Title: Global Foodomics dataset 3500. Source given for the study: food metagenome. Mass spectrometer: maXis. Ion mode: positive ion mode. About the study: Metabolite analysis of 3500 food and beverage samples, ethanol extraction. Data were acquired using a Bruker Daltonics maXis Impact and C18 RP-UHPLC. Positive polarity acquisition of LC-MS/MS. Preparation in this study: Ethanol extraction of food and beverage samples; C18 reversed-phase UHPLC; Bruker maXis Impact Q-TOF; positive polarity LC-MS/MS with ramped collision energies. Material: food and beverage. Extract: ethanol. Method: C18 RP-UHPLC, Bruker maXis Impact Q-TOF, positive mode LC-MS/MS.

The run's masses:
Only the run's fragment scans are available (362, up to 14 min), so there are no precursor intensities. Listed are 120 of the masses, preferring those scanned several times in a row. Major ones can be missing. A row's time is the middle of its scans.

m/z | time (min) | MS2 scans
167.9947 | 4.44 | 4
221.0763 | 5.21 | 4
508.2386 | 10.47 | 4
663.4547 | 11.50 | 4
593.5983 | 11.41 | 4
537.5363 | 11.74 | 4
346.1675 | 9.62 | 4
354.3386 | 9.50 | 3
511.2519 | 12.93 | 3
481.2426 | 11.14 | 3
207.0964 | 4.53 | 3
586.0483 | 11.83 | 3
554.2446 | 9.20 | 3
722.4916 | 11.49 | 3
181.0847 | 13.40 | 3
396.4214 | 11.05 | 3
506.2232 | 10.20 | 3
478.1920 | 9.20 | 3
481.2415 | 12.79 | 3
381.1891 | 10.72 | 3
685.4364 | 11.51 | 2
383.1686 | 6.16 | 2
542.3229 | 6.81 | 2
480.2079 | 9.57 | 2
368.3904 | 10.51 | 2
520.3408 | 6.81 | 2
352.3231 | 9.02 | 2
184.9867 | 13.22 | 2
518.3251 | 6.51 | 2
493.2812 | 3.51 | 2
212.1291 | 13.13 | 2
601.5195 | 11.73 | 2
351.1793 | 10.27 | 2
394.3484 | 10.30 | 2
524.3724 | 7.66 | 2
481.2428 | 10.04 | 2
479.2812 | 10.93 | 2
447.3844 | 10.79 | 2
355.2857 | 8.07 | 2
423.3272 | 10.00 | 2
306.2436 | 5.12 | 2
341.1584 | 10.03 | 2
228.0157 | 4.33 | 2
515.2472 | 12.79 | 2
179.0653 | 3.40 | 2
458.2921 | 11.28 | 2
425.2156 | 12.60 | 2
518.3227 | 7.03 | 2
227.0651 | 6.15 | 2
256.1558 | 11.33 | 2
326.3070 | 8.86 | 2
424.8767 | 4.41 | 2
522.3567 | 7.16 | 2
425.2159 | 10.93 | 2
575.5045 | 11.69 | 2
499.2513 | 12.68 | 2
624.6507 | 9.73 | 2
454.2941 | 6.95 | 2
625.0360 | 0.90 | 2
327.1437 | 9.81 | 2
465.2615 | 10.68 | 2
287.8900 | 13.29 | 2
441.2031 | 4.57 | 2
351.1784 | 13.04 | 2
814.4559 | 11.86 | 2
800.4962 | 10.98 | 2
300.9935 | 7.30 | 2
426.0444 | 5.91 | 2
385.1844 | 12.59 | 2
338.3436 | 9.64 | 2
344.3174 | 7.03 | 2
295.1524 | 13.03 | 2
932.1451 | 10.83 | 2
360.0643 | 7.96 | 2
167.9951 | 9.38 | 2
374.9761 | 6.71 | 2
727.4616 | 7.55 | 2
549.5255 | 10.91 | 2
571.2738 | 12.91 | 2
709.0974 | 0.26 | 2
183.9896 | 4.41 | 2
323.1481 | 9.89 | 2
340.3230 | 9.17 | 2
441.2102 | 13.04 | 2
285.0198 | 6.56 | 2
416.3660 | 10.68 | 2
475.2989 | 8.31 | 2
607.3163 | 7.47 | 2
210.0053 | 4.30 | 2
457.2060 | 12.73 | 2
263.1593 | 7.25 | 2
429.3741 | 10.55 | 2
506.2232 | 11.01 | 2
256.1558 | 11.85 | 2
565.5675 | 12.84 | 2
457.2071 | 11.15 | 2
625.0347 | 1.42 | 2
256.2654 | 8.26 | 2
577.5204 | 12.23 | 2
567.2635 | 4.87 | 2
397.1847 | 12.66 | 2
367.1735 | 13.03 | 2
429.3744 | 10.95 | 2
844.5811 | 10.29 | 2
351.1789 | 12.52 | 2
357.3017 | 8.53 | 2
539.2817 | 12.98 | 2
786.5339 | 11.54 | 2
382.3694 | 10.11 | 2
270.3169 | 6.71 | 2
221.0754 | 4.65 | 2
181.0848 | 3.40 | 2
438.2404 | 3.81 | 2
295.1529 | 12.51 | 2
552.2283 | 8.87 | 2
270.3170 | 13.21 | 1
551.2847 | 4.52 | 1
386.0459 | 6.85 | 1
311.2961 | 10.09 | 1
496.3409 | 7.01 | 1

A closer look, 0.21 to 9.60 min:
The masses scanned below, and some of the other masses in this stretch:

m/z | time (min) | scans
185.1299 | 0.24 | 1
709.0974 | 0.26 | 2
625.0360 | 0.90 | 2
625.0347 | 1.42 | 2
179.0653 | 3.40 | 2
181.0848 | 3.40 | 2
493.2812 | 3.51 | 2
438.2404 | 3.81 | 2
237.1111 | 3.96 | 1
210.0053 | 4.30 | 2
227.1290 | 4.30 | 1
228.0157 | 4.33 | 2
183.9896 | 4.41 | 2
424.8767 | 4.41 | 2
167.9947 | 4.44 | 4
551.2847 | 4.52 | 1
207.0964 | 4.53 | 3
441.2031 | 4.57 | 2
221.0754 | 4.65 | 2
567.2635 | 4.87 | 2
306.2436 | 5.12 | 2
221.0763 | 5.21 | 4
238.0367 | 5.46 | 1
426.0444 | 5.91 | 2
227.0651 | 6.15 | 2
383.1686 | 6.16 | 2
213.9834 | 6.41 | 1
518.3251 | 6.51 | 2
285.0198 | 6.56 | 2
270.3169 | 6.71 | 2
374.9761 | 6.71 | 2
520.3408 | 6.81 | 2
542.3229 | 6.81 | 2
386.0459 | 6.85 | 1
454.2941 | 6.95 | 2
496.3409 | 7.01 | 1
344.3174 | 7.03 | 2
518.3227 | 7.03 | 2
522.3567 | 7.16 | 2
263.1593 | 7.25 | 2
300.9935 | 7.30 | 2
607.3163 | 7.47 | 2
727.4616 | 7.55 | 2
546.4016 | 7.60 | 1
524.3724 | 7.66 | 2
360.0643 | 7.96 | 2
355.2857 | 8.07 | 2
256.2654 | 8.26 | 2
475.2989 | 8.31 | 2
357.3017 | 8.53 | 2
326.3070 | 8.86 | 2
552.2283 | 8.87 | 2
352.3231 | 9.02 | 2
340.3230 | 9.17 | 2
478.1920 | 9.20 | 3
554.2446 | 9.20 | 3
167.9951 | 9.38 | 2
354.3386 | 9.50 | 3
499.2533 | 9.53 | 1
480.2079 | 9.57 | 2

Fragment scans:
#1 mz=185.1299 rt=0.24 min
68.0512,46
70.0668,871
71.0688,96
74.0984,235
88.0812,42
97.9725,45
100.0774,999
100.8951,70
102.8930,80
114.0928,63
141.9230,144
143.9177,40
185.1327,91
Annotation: C9H17N2O2+; most likely C9H16N2O2 as [M+H]+. No structure assigned.
Candidates for C9H16N2O2 [M+H]+, with the chance of each: 13% 2-(azetidin-1-yl)-1-morpholin-4-ylethanone, O=C(CN1CCC1)N1CCOCC1; 87% none of these
Peaks: 114.0928 C6H12NO+ (C3H5NO lost); 100.0774 C5H10NO+ (C4H7NO lost); 70.0668 C4H8N+ (C5H9NO2 lost); 68.0512 C4H6N+ (C5H11NO2 lost)

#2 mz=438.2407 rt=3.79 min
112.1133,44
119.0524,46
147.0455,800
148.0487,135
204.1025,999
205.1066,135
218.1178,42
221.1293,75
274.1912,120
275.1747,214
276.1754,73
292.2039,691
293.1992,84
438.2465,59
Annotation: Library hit: Dicoumaroyl Spermidine; C25H31N3O4; [M+H]+; O=C(C=Cc1ccc(O)cc1)NCCCCNCCCNC(=O)C=Cc1ccc(O)cc1. Class: Benzene and substituted derivatives.
Peaks: 438.2465 C25H32N3O4+ precursor; 292.2039 C16H26N3O2+ (C9H6O2 lost); 221.1293 C12H17N2O2+ from *NCCCNC(=O)C=Cc1ccc(O)cc1; 204.1025 C12H14NO2+ from *CCCNC(=O)C=Cc1ccc(O)cc1; 147.0455 C9H7O2+ coumaroyl acylium

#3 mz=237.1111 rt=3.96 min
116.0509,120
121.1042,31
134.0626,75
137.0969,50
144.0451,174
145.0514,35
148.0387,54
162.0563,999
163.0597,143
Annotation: Ion formula probably C13H17O4+. This spectrum alone may not be enough to confirm it. Much of the strong signal is not assigned to this ion.

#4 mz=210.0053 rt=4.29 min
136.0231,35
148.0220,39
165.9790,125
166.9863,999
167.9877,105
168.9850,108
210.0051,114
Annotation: Ion formula probably C9H8NOS2+. This ion alone may not settle the call.
Peaks: 210.0051 C9H8NOS2+ precursor; 166.9863 C7H5NS2+•; 165.9790 C7H4NS2+ (C2H4O lost)

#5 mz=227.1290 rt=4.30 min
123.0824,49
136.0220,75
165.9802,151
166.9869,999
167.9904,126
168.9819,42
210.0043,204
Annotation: Ion formula probably C12H19O4+. A better scan would help confirm this. Much of the strong signal is not assigned to this ion.

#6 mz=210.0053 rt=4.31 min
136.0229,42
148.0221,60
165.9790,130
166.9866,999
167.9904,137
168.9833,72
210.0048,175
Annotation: Ion formula probably C9H8NOS2+. This ion alone may not settle the call.
Peaks: 210.0048 C9H8NOS2+ precursor; 166.9866 C7H5NS2+•; 165.9790 C7H4NS2+ (C2H4O lost); 148.0221 C8H6NS+ (CH2OS lost); 136.0229 C7H6NS+ (C2H2OS lost)

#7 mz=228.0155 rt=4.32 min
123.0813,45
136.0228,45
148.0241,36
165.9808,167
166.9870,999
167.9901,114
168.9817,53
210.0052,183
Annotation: C9H10NO2S2+; most likely C9H9NO2S2 as [M+H]+. No structure assigned. Likely class: Benzothiazoles.
Candidates for C9H9NO2S2 [M+H]+, with the chance of each: 12% OC(O)CSc1nc2ccccc2s1 (in silico); 88% none of these
Peaks: 210.0052 C9H8NOS2+ (H2O lost); 166.9870 C7H5NS2+•; 136.0228 C7H6NS+ (C2H4O2S lost)

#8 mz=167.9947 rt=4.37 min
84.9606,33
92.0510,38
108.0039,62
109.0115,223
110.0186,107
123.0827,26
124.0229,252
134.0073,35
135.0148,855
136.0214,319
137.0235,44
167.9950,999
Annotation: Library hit: 2-Mercaptobenzothiazole; C7H5NS2; [M+H]+; c1ccc2sc(=S)[nH]c2c1. Class: Organoheterocyclic compounds > Benzothiazoles.
Peaks: 167.9950 C7H6NS2+ precursor; 135.0148 C7H5NS+•; 134.0073 C7H4NS+ (H2S lost); 124.0229 C6H6NS+ (CS lost); 110.0186 C6H6S+•; 109.0115 C6H5S+ (CHNS lost); 92.0510 C6H6N+ (CS2 lost)

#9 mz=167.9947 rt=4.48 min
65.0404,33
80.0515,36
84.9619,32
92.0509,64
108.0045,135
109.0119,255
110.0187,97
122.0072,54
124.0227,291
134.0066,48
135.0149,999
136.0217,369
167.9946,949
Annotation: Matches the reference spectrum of 2-Mercaptobenzothiazole. Formula C7H5NS2, ion [M+H]+, structure s1c(=S)[nH]c2ccccc12. (Organoheterocyclic compounds / Benzothiazoles).
Peaks: 167.9946 C7H6NS2+ precursor; 136.0217 C7H6NS+ (S lost); 135.0149 C7H5NS+•; 134.0066 C7H4NS+ (H2S lost); 124.0227 C6H6NS+ (CS lost); 109.0119 C6H5S+ (CHNS lost); 108.0045 C6H4S+•; 92.0509 C6H6N+ (CS2 lost)

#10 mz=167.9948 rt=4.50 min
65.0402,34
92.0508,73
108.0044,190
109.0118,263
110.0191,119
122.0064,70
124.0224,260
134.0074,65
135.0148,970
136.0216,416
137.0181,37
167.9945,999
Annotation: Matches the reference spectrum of 2-Mercaptobenzothiazole. Formula C7H5NS2, ion [M+H]+, structure S=c1[nH]c2ccccc2s1. Belongs to Organoheterocyclic compounds > Benzothiazoles.
Peaks: 167.9945 C7H6NS2+ precursor; 135.0148 C7H5NS+•; 134.0074 C7H4NS+ (H2S lost); 124.0224 C6H6NS+ (CS lost); 110.0191 C6H6S+•; 109.0118 C6H5S+ (CHNS lost); 108.0044 C6H4S+•; 92.0508 C6H6N+ (CS2 lost); 65.0402 C5H5+ (C2HNS2 lost)

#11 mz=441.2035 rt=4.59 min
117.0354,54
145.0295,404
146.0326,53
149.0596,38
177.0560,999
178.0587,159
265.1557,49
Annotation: Tentative: Diferuloyl putrescine (C24H28N2O6, [M+H]+), COc1cc(C=CC(=O)NCCCCNC(=O)C=Cc2ccc(O)c(OC)c2)ccc1O, or a close isomer. (Phenols).
Peaks: 265.1557 C14H21N2O3+ (C10H8O3 lost); 177.0560 C10H9O3+; 145.0295 C9H5O2+; 117.0354 C8H5O+

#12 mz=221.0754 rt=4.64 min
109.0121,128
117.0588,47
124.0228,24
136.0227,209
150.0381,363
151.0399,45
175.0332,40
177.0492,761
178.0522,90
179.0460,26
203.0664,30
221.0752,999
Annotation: [M+H]+ of 2-(4-Morpholinyl)benzothiazole (C11H12N2OS); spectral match. c1ccc2sc(N3CCOCC3)nc2c1. Belongs to Organoheterocyclic compounds / Benzothiazoles.
Peaks: 221.0752 C11H13N2OS+ precursor; 203.0664 C11H11N2S+ (H2O lost); 177.0492 C9H9N2S+ (C2H4O lost); 175.0332 C9H7N2S+ (C2H6O lost); 150.0381 C8H8NS+ (C3H5NO lost); 136.0227 C7H6NS+ from *c1nc2ccccc2s1; 124.0228 C6H6NS+ (C5H7NO lost)

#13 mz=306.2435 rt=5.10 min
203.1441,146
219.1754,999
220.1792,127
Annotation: Composition C19H32NO2+; not identified further. Likely class: Benzene and substituted derivatives.
Peaks: 219.1754 C15H23O+ (C4H9NO lost); 203.1441 C14H19O+ (C5H13NO lost)

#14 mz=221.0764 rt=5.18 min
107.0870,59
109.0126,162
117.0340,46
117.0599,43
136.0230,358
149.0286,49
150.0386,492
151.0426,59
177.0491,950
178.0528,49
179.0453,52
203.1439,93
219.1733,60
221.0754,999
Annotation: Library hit: 2-(4-Morpholinyl)benzothiazole; C11H12N2OS; [M+H]+; c1ccc2sc(N3CCOCC3)nc2c1. Compound class: Organoheterocyclic compounds / Benzothiazoles.
Peaks: 221.0754 C11H13N2OS+ precursor; 177.0491 C9H9N2S+ (C2H4O lost); 150.0386 C8H8NS+ (C3H5NO lost); 136.0230 C7H6NS+ from *c1nc2ccccc2s1; 109.0126 C6H5S+ (C5H8N2O lost)

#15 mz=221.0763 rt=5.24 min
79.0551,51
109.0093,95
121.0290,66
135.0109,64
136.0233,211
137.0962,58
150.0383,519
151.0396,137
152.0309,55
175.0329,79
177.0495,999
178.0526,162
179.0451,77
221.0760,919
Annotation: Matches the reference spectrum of 2-(4-Morpholinyl)benzothiazole. Formula C11H12N2OS, ion [M+H]+, structure c1ccc2sc(N3CCOCC3)nc2c1. (Organoheterocyclic compounds > Benzothiazoles).
Peaks: 221.0760 C11H13N2OS+ precursor; 177.0495 C9H9N2S+ (C2H4O lost); 175.0329 C9H7N2S+ (C2H6O lost); 150.0383 C8H8NS+ (C3H5NO lost); 136.0233 C7H6NS+ from *c1nc2ccccc2s1

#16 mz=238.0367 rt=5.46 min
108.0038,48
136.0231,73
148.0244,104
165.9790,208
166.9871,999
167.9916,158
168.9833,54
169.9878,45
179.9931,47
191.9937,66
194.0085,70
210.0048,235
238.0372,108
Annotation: C11H12NOS2+; most likely C11H11NOS2 as [M+H]+. No structure assigned. Likely class: Benzothiazoles.
Peaks: 238.0372 C11H12NOS2+ precursor; 210.0048 C9H8NOS2+ (C2H4 lost); 166.9871 C7H5NS2+•; 165.9790 C7H4NS2+ (C4H8O lost); 136.0231 C7H6NS+ (C4H6OS lost)

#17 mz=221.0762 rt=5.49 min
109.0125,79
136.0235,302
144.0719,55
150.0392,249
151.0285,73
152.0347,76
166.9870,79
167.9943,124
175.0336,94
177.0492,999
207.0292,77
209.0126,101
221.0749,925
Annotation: C11H12N2OS, seen as [M+H]+; assigned to 2-(4-Morpholinyl)benzothiazole, c1ccc2sc(N3CCOCC3)nc2c1. Likely class: Benzothiazoles.
Candidates for C11H12N2OS [M+H]+, with the chance of each: 90% 2-(4-Morpholinyl)benzothiazole, c1ccc2sc(N3CCOCC3)nc2c1; 10% none of these
Peaks: 221.0749 C11H13N2OS+ precursor; 177.0492 C9H9N2S+ (C2H4O lost); 175.0336 C9H7N2S+ (C2H6O lost); 150.0392 C8H8NS+ (C3H5NO lost); 136.0235 C7H6NS+ from *c1nc2ccccc2s1; 109.0125 C6H5S+ (C5H8N2O lost)

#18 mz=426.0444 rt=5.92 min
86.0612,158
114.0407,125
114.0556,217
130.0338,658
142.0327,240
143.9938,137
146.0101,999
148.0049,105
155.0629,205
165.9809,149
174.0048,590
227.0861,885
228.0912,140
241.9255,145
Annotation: Fragments with one fitting formula: 114.0556 C5H8NO2+, 86.0612 C4H8NO+.

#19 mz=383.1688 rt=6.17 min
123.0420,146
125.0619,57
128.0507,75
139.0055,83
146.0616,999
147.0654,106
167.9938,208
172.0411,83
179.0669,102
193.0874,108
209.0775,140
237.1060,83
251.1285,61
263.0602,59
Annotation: Fragments with one fitting formula: 128.0507 C9H6N+, 125.0619 C7H9O2+.

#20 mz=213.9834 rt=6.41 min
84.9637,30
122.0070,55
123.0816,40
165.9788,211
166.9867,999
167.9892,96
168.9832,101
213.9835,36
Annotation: Tentatively 2-(methyldisulfanyl)-1,3-benzothiazole, CSSc1nc2ccccc2s1 (C8H7NS3, [M+H]+). Likely class: Benzothiazoles.
Candidates for C8H7NS3 [M+H]+, with the chance of each: 53% 2-(methyldisulfanyl)-1,3-benzothiazole, CSSc1nc2ccccc2s1; 47% none of these
Peaks: 213.9835 C8H8NS3+ precursor; 166.9867 C7H5NS2+•; 165.9788 C7H4NS2+ (CH4S lost); 122.0070 C6H4NS+ (C2H4S2 lost)

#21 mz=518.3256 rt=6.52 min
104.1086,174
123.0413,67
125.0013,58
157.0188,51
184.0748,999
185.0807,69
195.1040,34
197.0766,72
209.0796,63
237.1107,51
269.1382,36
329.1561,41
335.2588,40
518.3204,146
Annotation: Fragments are those of a lysophosphatidylcholine. Mass fits LPC 18:3, C26H48NO7P, as [M+H]+.
Peaks: 329.1561 C16H26O5P+ (C10H23NO2 lost); 184.0748 C5H15NO4P+; 125.0013 C2H6O4P+; 104.1086 C5H14NO+

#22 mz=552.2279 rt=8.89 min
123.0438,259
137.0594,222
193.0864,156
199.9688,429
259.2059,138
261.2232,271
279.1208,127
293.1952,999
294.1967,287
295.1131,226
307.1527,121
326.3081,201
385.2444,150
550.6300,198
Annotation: No annotation.

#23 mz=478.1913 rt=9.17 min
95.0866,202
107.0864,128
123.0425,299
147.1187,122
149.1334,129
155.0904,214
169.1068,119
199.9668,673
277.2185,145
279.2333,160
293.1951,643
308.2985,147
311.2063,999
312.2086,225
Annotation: Fragments with one fitting formula: 149.1334 C11H17+, 147.1187 C11H15+, 107.0864 C8H11+, 95.0866 C7H11+.

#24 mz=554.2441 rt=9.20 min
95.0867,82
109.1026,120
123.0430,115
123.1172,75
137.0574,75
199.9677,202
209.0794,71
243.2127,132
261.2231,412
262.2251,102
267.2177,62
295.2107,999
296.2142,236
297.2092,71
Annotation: Fragments with one fitting formula: 109.1026 C8H13+, 95.0867 C7H11+.

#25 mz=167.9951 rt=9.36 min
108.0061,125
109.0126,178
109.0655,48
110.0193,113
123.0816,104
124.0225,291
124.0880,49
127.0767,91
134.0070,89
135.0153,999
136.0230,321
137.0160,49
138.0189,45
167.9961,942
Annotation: Tentatively 2-Mercaptobenzothiazole, Sc1nc2ccccc2s1 (C7H5NS2, [M+H]+). This spectrum alone may not be enough to confirm it.
Candidates for C7H5NS2 [M+H]+, with the chance of each: 55% 2-Mercaptobenzothiazole, Sc1nc2ccccc2s1; 45% none of these
Peaks: 167.9961 C7H6NS2+ precursor; 136.0230 C7H6NS+ (S lost); 135.0153 C7H5NS+•; 134.0070 C7H4NS+ (H2S lost); 124.0225 C6H6NS+ (CS lost); 110.0193 C6H6S+•; 109.0126 C6H5S+ (CHNS lost)

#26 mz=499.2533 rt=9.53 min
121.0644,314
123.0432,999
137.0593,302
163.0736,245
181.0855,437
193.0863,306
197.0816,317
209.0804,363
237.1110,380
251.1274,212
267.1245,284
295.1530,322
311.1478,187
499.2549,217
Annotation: No annotation.

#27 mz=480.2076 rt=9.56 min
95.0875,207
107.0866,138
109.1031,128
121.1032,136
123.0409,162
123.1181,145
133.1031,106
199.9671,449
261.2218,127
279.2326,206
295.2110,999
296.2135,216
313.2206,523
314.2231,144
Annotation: Fragments with one fitting formula: 133.1031 C10H13+, 123.1181 C9H15+, 121.1032 C9H13+, 109.1031 C8H13+, 107.0866 C8H11+, 95.0875 C7H11+.

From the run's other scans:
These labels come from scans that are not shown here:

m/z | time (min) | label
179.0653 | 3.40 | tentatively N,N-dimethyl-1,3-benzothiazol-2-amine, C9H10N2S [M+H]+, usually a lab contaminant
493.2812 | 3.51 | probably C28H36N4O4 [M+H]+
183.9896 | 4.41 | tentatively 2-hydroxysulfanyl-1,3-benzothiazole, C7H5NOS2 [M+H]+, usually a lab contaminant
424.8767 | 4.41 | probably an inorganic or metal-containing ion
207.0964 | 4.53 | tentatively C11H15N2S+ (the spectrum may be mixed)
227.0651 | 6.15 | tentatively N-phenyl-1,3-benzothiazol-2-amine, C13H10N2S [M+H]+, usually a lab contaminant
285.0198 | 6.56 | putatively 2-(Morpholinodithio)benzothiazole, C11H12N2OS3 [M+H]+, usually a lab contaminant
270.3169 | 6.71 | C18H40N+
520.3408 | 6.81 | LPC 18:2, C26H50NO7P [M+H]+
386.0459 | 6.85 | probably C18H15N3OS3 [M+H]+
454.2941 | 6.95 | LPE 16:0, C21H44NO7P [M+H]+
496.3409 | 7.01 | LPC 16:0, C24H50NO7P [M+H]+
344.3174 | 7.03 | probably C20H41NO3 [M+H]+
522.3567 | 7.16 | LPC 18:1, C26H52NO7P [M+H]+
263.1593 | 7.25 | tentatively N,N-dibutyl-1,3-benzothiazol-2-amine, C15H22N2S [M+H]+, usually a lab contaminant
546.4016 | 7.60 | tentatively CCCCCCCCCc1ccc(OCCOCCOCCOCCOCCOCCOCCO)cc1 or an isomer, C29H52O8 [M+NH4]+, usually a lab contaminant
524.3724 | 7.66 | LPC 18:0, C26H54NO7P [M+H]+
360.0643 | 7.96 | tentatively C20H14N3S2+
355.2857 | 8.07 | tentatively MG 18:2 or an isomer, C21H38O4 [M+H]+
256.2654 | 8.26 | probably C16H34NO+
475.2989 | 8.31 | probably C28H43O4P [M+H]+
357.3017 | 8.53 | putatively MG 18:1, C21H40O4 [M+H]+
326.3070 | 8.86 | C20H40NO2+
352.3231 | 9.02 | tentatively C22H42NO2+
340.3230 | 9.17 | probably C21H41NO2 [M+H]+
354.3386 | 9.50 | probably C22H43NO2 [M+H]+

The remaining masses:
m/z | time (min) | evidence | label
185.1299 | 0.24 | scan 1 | probably C9H16N2O2 [M+H]+
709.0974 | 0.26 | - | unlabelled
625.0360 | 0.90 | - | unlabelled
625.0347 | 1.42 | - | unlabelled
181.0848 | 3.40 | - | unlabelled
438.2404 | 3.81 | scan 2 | putatively Dicoumaroyl Spermidine, C25H31N3O4 [M+H]+
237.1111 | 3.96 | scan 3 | tentatively C13H17O4+ (the spectrum may be mixed)
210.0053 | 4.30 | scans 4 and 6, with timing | probably [M+H-H2O]+ of the molecule that gives 228.0157 (C9H9NO2S2)
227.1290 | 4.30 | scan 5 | tentatively C12H19O4+ (the spectrum may be mixed)
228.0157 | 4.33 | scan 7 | probably C9H9NO2S2 [M+H]+
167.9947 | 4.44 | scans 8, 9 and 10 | putatively 2-Mercaptobenzothiazole, C7H5NS2 [M+H]+, usually a lab contaminant
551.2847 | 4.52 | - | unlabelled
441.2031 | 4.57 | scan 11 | tentatively Diferuloyl putrescine or an isomer, C24H28N2O6 [M+H]+
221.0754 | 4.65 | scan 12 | putatively 2-(4-Morpholinyl)benzothiazole, C11H12N2OS [M+H]+, usually a lab contaminant
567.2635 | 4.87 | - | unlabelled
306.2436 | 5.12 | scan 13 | C19H32NO2+
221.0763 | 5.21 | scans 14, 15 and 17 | putatively 2-(4-Morpholinyl)benzothiazole, C11H12N2OS [M+H]+, usually a lab contaminant
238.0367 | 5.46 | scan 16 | probably C11H11NOS2 [M+H]+
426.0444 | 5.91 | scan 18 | unlabelled
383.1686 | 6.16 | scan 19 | unlabelled
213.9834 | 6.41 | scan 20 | tentatively 2-(methyldisulfanyl)-1,3-benzothiazole, C8H7NS3 [M+H]+, usually a lab contaminant
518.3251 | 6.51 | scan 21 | LPC 18:3, C26H48NO7P [M+H]+
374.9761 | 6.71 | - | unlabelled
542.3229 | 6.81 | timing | probably [M+Na]+ of the molecule that gives 520.3408 (LPC 18:2)
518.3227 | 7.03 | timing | probably [M+Na]+ of the molecule that gives 496.3409 (LPC 16:0)
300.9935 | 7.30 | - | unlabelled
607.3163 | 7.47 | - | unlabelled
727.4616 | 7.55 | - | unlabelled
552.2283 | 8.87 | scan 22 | unlabelled
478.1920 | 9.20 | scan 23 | unlabelled
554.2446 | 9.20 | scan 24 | unlabelled
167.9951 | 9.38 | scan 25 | tentatively 2-Mercaptobenzothiazole, C7H5NS2 [M+H]+, usually a lab contaminant
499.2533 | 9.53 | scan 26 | unlabelled
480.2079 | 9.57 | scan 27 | unlabelled

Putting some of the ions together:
- At 4.33 min, 2 masses probably come from one molecule, C9H9NO2S2: 228.0157 [M+H]+ and 210.0053 [M+H-H2O]+.
- At 6.81 min, 2 masses probably come from one molecule, LPC 18:2 (C26H50NO7P): 520.3408 [M+H]+ and 542.3229 [M+Na]+.
- At 7.01 min, 2 masses probably come from one molecule, LPC 16:0 (C24H50NO7P): 496.3409 [M+H]+ and 518.3227 [M+Na]+.